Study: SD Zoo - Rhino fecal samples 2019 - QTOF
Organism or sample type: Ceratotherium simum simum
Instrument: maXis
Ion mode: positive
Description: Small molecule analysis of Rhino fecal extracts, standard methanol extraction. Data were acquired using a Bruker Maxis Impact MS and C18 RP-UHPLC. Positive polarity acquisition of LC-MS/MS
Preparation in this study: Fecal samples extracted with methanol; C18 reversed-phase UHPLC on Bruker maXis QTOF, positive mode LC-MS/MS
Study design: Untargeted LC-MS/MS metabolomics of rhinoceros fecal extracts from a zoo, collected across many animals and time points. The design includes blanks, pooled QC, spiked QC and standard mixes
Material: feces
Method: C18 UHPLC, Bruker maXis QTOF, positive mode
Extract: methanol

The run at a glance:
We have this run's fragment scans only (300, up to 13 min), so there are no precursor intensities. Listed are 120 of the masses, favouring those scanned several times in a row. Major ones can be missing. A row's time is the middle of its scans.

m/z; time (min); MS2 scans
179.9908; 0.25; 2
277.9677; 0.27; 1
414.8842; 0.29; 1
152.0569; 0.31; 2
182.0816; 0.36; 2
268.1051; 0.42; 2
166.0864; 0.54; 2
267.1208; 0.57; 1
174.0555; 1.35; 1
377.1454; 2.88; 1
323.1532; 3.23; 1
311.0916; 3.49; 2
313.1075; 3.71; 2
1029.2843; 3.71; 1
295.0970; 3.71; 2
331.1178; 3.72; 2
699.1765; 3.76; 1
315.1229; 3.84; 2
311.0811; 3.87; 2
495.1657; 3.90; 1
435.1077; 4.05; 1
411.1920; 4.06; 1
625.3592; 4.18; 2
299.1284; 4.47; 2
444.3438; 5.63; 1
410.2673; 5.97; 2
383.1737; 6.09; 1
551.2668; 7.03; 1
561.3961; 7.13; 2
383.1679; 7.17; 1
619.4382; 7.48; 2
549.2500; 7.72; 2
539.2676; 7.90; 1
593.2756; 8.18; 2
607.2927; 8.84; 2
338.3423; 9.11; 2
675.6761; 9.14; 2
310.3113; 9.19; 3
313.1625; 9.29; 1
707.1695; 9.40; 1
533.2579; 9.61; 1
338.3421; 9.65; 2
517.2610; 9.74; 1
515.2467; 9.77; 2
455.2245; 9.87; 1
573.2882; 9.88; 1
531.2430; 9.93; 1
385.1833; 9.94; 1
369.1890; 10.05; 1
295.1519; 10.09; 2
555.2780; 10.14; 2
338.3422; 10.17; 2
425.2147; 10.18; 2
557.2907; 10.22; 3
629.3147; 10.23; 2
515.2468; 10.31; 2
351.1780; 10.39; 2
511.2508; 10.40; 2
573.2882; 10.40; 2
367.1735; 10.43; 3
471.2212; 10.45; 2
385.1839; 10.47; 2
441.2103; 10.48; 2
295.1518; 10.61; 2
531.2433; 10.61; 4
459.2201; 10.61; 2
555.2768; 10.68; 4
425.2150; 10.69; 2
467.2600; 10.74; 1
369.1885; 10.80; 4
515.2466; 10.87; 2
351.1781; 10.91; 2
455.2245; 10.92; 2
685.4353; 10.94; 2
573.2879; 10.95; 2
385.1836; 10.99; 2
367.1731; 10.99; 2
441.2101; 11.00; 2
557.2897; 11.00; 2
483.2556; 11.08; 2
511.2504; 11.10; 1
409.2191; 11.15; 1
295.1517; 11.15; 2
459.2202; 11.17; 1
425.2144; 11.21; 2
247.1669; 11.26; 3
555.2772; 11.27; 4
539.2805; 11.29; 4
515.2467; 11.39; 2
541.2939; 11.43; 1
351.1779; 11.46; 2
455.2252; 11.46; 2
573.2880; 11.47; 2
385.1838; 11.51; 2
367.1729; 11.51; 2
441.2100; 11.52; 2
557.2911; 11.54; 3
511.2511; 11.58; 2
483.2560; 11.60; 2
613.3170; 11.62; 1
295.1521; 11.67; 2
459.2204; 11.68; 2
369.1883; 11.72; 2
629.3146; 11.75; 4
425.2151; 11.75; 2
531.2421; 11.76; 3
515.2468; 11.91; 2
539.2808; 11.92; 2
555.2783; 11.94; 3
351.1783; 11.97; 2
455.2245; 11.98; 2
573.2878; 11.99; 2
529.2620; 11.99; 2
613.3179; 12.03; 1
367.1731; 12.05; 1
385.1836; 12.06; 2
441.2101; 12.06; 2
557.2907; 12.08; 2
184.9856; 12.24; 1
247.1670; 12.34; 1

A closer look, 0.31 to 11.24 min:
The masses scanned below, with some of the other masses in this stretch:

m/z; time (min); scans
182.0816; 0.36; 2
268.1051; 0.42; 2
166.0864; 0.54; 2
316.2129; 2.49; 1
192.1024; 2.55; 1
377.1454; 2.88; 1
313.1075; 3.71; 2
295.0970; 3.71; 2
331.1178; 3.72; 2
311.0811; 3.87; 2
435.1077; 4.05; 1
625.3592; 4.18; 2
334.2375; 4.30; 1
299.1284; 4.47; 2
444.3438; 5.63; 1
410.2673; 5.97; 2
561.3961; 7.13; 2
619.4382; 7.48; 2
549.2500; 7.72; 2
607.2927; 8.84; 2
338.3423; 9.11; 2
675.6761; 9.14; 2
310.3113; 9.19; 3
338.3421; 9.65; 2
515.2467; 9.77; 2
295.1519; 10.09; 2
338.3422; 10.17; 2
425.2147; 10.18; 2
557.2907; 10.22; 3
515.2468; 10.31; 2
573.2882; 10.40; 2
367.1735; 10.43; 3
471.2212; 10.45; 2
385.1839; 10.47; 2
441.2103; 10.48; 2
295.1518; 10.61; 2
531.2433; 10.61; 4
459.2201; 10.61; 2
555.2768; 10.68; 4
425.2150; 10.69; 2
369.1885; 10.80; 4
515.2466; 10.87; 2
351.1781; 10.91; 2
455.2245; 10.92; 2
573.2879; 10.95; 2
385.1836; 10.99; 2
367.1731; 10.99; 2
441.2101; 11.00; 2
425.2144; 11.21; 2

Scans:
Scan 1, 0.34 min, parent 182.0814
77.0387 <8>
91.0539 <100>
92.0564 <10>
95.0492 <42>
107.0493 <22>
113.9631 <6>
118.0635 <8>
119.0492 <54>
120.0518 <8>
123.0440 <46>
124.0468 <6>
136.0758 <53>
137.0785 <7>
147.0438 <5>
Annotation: C9H11NO3, seen as [M+H]+. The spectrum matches Tyrosine, NC(Cc1ccc(O)cc1)C(=O)O (MSI level 2).
Peak formulas, by exact mass: 147.0438 C9H7O2+ (H2O + NH3 lost); 136.0758 C8H10NO+ tyrosine immonium; 119.0492 C8H7O+ (CH5NO2 lost); 107.0493 C7H7O+ hydroxybenzyl; 95.0492 C6H7O+ (C3H5NO2 lost); 91.0539 C7H7+ benzyl/tropylium; 77.0387 C6H5+ phenyl

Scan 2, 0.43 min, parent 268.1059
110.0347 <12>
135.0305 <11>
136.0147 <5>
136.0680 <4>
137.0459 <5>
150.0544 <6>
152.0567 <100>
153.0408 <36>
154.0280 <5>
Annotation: Neutral formula C10H13N5O4 ([M+H]+); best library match 2'-Deoxyguanosine, SMILES c12ncn(C3CC(O)C(CO)O3)c1nc(N)[nH]c2=O.
Peak formulas, by exact mass: 153.0408 C5H5N4O2+; 152.0567 C5H6N5O+ protonated guanine; 135.0305 C5H3N4O+; 110.0347 C4H4N3O+

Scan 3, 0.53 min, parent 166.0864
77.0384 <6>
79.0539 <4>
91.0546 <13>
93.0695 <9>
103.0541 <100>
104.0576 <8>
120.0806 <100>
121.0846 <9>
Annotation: [M+H]+ of Phenylalanine (C9H11NO2); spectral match. NC(Cc1ccccc1)C(=O)O.
Peak formulas, by exact mass: 120.0806 C8H10N+ phenylalanine immonium; 103.0541 C8H7+ (CH5NO2 lost); 93.0695 C7H9+ (C2H3NO2 lost); 91.0546 C7H7+ benzyl/tropylium; 79.0539 C6H7+ (C3H5NO2 lost)

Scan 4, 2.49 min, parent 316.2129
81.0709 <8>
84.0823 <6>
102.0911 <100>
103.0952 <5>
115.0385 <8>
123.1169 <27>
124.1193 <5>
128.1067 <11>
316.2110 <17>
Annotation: C16H30NO5+; most likely C16H29NO5 as [M+H]+. No structure assigned. Estimated probability 0.91. Likely class: Fatty Acyls.
Ranked candidates for C16H29NO5 [M+H]+: COC(=O)CCC(=O)OCCN1C(C)(C)CC(O)CC1(C)C, p=0.11; CC1(C)CC(OC(=O)CCCC(=O)O)CC(C)(C)N1CCO (in silico), p=0.03; COC(=O)CCC(=O)OC1CC(C)(C)N(CCO)C(C)(C)C1 (in silico), p=0.03; something else, p=0.83
Peak formulas, by exact mass: 316.2110 precursor; 128.1067 C7H14NO+; 123.1169 C9H15+; 115.0385 C5H7O3+; 102.0911 C5H12NO+; 81.0709 C6H9+

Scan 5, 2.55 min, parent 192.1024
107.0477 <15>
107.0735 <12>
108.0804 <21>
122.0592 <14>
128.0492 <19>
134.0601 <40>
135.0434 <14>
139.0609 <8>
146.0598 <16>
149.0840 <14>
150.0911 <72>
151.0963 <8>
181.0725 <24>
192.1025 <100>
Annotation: The ion is C11H14NO2+. Estimated probability 1.00.
Peak formulas, by exact mass: 192.1025 precursor; 150.0911 C9H12NO+ (C2H2O lost); 146.0598 C9H8NO+ (C2H6O lost); 135.0434 C8H7O2+ (C3H7N lost); 134.0601 C8H8NO+ (C3H6O lost); 128.0492 C9H6N+; 122.0592 C7H8NO+ (C4H6O lost); 108.0804 C7H10N+ (C4H4O2 lost)

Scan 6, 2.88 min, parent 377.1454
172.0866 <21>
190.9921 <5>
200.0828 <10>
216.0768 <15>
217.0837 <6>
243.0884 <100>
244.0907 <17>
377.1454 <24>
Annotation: Tentative: Riboflavin (C17H20N4O6, [M+H]+), C(O)(Cn1c2nc(=O)[nH]c(=O)c-2nc2cc(C)c(C)cc21)C(O)C(O)CO, or a close isomer.
Peak formulas, by exact mass: 377.1454 precursor; 243.0884 C12H11N4O2+; 216.0768 C11H10N3O2+; 200.0828 C11H10N3O+; 172.0866 C10H10N3+

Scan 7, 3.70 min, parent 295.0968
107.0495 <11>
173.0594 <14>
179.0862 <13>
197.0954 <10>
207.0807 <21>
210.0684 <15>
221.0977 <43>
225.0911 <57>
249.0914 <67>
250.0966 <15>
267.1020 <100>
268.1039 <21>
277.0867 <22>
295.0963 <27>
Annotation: The ion is C18H15O4+. Estimated probability 1.00.
Peak formulas, by exact mass: 295.0963 precursor; 277.0867 C18H13O3+ (H2O lost); 267.1020 C17H15O3+ (CO lost); 249.0914 C17H13O2+ (CH2O2 lost); 225.0911 C15H13O2+ (C3H2O2 lost); 221.0977 C16H13O+ (C2H2O3 lost); 207.0807 C15H11O+ (C3H4O3 lost); 197.0954 C14H13O+ (C4H2O3 lost); 179.0862 C14H11+; 173.0594 C11H9O2+; 107.0495 C7H7O+

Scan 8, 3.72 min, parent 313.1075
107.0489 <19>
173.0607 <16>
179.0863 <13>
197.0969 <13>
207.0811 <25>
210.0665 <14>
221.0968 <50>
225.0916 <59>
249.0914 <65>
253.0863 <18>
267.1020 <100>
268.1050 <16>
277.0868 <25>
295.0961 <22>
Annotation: C18H17O5+; most likely C18H16O5 as [M+H]+. No structure assigned. Estimated probability 0.90.
Peak formulas, by exact mass: 295.0961 C18H15O4+ (H2O lost); 277.0868 C18H13O3+ (2 H2O lost); 267.1020 C17H15O3+ (CH2O2 lost); 253.0863 C16H13O3+ (C2H4O2 lost); 249.0914 C17H13O2+ (CH2O2 + H2O lost); 225.0916 C15H13O2+ (C3H4O3 lost); 221.0968 C16H13O+ (C2H4O4 lost); 207.0811 C15H11O+; 197.0969 C14H13O+; 179.0863 C14H11+; 173.0607 C11H9O2+; 107.0489 C7H7O+

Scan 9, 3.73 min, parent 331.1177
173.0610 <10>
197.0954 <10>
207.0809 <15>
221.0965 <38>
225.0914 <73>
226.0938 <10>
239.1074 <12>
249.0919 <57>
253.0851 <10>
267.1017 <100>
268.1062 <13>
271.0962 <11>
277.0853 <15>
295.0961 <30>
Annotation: C18H19O6+; most likely C18H18O6 as [M+H]+. No structure assigned. Estimated probability 1.00.
Peak formulas, by exact mass: 295.0961 C18H15O4+ (2 H2O lost); 277.0853 C18H13O3+ (3 H2O lost); 271.0962 C16H15O4+ (C2H4O2 lost); 267.1017 C17H15O3+ (CH2O2 + H2O lost); 253.0851 C16H13O3+ (C2H6O3 lost); 249.0919 C17H13O2+; 239.1074 C16H15O2+ (C2H4O4 lost); 225.0914 C15H13O2+; 221.0965 C16H13O+; 207.0809 C15H11O+; 197.0954 C14H13O+; 173.0610 C11H9O2+

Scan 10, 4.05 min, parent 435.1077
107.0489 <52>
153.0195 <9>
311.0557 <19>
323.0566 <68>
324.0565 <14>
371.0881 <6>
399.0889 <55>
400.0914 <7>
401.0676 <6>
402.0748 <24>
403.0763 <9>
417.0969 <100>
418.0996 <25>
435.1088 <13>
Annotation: C24H19O8+; most likely C24H18O8 as [M+H]+. No structure assigned. Estimated probability 0.93.
Peak formulas, by exact mass: 435.1088 precursor; 417.0969 C24H17O7+ (H2O lost); 401.0676 C23H13O7+; 399.0889 C24H15O6+ (2 H2O lost); 323.0566 C18H11O6+; 311.0557 C17H11O6+; 153.0195 C7H5O4+; 107.0489 C7H7O+

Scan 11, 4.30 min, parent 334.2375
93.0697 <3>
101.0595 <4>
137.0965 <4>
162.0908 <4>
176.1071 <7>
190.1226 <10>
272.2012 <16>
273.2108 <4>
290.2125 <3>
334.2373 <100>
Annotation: C20H32NO3+; most likely C20H31NO3 as [M+H]+. No structure assigned. Estimated probability 0.82.
Peak formulas, by exact mass: 334.2373 precursor; 290.2125 C18H28NO2+ (C2H4O lost); 272.2012 C18H26NO+ (C2H6O2 lost); 190.1226 C12H16NO+; 176.1071 C11H14NO+; 162.0908 C10H12NO+; 137.0965 C9H13O+; 101.0595 C5H9O2+; 93.0697 C7H9+

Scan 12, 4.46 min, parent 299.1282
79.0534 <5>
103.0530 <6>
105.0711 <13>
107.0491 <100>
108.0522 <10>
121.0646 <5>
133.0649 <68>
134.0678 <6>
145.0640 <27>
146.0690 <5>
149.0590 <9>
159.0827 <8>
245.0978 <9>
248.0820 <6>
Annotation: C18H18O4, [M+H]+: Enterolactone or an isomer (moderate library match). O=C1OCC(Cc2cccc(O)c2)C1Cc1cccc(O)c1.
Peak formulas, by exact mass: 245.0978 C18H13O+ (3 H2O lost); 149.0590 C9H9O2+; 145.0640 C10H9O+; 133.0649 C9H9O+; 107.0491 C7H7O+; 105.0711 C8H9+

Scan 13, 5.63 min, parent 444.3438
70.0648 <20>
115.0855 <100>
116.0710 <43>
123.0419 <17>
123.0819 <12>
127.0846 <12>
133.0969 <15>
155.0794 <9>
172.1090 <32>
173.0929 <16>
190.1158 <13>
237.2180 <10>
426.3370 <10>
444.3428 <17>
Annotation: C23H46N3O5+; most likely C23H45N3O5 as [M+H]+. No structure assigned. Estimated probability 0.92.
Ranked candidates for C23H45N3O5 [M+H]+: CCCCCCCCCCCCCC(O)CC(=O)NCC(=O)NC(CCCN)C(=O)O (in silico), p=0.21; something else, p=0.79
Peak formulas, by exact mass: 444.3428 precursor; 173.0929 C7H13N2O3+; 172.1090 C7H14N3O2+; 133.0969 C5H13N2O2+; 116.0710 C5H10NO2+; 115.0855 C5H11N2O+; 70.0648 C4H8N+

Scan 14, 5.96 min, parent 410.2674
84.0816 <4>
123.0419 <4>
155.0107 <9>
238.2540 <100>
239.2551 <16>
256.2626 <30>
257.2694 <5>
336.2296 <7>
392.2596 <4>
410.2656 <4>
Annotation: [M+H]+ of LPE O-14:1, C19H40NO6P. Estimated probability 0.92.
Peak formulas, by exact mass: 410.2656 precursor; 336.2296 C16H35NO4P+ (C3H6O2 lost); 256.2626 C16H34NO+; 238.2540 C16H32N+; 155.0107 C3H8O5P+; 84.0816 C5H10N+

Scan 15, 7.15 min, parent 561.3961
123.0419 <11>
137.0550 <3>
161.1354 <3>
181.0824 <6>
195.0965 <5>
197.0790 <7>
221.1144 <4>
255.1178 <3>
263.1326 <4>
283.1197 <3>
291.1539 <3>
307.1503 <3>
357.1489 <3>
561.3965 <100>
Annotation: Formula C28H51F3N6S ([M+H]+), rings plus double bonds: 5. No structure assigned.
Peak formulas, by exact mass: 561.3965 precursor; 283.1197 C10H18F3N4S+; 263.1326 C13H19N4S+; 221.1144 C14H15F2+; 161.1354 C9H21S+

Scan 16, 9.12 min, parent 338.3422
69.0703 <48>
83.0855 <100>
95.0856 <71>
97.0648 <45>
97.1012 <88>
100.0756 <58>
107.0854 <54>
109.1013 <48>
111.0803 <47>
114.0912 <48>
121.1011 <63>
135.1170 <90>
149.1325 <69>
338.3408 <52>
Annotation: The ion is C22H44NO+. Estimated probability 1.00.
Peak formulas, by exact mass: 338.3408 precursor; 149.1325 C11H17+; 135.1170 C10H15+; 121.1011 C9H13+; 114.0912 C6H12NO+; 111.0803 C7H11O+; 109.1013 C8H13+; 107.0854 C8H11+; 100.0756 C5H10NO+; 97.1012 C7H13+; 97.0648 C6H9O+; 95.0856 C7H11+; 83.0855 C6H11+; 69.0703 C5H9+

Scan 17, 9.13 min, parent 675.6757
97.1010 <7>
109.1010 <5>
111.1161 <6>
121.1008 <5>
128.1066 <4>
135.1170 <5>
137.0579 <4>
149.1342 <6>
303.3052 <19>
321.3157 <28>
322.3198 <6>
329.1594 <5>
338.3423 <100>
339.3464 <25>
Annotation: The ion is C44H87N2O2+. Estimated probability 0.99.
Peak formulas, by exact mass: 338.3423 C22H44NO+; 321.3157 C22H41O+; 303.3052 C22H39+; 135.1170 C10H15+; 128.1066 C7H14NO+; 121.1008 C9H13+; 111.1161 C8H15+; 109.1010 C8H13+; 97.1010 C7H13+

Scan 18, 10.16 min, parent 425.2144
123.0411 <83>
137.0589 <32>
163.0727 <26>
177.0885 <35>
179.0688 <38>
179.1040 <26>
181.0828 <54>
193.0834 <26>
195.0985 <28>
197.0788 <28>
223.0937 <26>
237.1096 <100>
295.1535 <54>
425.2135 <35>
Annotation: C20H34NaO8+; most likely C20H34O8 as [M+Na]+. No structure assigned. Estimated probability 0.90.
Peak formulas, by exact mass: 425.2135 precursor; 179.1040 C9H16NaO2+

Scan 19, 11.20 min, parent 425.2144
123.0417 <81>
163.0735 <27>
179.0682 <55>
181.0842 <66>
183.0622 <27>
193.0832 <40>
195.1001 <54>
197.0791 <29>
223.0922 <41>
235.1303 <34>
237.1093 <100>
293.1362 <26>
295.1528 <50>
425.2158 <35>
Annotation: C20H34NaO8+; most likely C20H34O8 as [M+Na]+. No structure assigned. Estimated probability 0.90.
Peak formulas, by exact mass: 425.2158 precursor; 293.1362 C14H22NaO5+

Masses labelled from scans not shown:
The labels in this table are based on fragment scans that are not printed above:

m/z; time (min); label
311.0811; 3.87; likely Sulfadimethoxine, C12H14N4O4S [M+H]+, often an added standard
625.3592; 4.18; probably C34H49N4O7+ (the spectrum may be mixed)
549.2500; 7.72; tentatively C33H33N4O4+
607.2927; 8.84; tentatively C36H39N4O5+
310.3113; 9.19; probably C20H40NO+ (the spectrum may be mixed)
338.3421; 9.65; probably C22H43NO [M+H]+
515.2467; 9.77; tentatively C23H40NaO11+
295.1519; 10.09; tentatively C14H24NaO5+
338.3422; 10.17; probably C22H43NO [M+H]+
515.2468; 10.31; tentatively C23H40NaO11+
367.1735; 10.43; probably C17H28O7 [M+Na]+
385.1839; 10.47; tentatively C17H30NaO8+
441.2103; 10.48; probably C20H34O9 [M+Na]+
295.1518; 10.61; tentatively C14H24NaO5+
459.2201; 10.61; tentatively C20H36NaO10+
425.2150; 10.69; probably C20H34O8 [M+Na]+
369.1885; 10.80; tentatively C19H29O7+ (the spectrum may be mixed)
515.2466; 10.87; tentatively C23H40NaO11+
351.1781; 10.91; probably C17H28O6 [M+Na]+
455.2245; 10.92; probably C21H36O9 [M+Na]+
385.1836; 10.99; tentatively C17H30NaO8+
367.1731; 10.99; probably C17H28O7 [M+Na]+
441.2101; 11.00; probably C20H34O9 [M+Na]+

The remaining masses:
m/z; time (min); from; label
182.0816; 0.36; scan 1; putatively Tyrosine, C9H11NO3 [M+H]+
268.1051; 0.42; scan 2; putatively 2'-Deoxyguanosine, C10H13N5O4 [M+H]+
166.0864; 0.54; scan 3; putatively Phenylalanine, C9H11NO2 [M+H]+
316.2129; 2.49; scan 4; probably C16H29NO5 [M+H]+
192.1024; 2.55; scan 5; C11H14NO2+
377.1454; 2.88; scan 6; tentatively Riboflavin or an isomer, C17H20N4O6 [M+H]+
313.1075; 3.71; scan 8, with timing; probably [M+H-H2O]+ of the molecule that gives 331.1178 (C18H18O6)
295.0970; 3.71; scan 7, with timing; probably [M+H-2H2O]+ of the molecule that gives 331.1178 (C18H18O6)
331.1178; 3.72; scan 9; probably C18H18O6 [M+H]+
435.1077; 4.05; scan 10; probably C24H18O8 [M+H]+
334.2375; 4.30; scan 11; probably C20H31NO3 [M+H]+
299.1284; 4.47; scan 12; tentatively Enterolactone or an isomer, C18H18O4 [M+H]+
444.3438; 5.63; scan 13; probably C23H45N3O5 [M+H]+
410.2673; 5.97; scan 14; LPE O-14:1, C19H40NO6P [M+H]+
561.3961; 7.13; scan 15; probably C28H51F3N6S [M+H]+
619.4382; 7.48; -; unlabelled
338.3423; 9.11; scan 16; C22H44NO+
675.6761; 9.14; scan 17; C44H87N2O2+
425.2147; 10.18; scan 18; probably C20H34O8 [M+Na]+
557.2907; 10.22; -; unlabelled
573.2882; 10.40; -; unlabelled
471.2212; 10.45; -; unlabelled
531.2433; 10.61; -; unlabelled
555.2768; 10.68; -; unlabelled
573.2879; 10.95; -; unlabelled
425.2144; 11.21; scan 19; probably C20H34O8 [M+Na]+

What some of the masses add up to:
- At 3.72 min, 3 masses probably come from one molecule, C18H18O6: 331.1178 [M+H]+, 313.1075 [M+H-H2O]+ and 295.0970 [M+H-2H2O]+.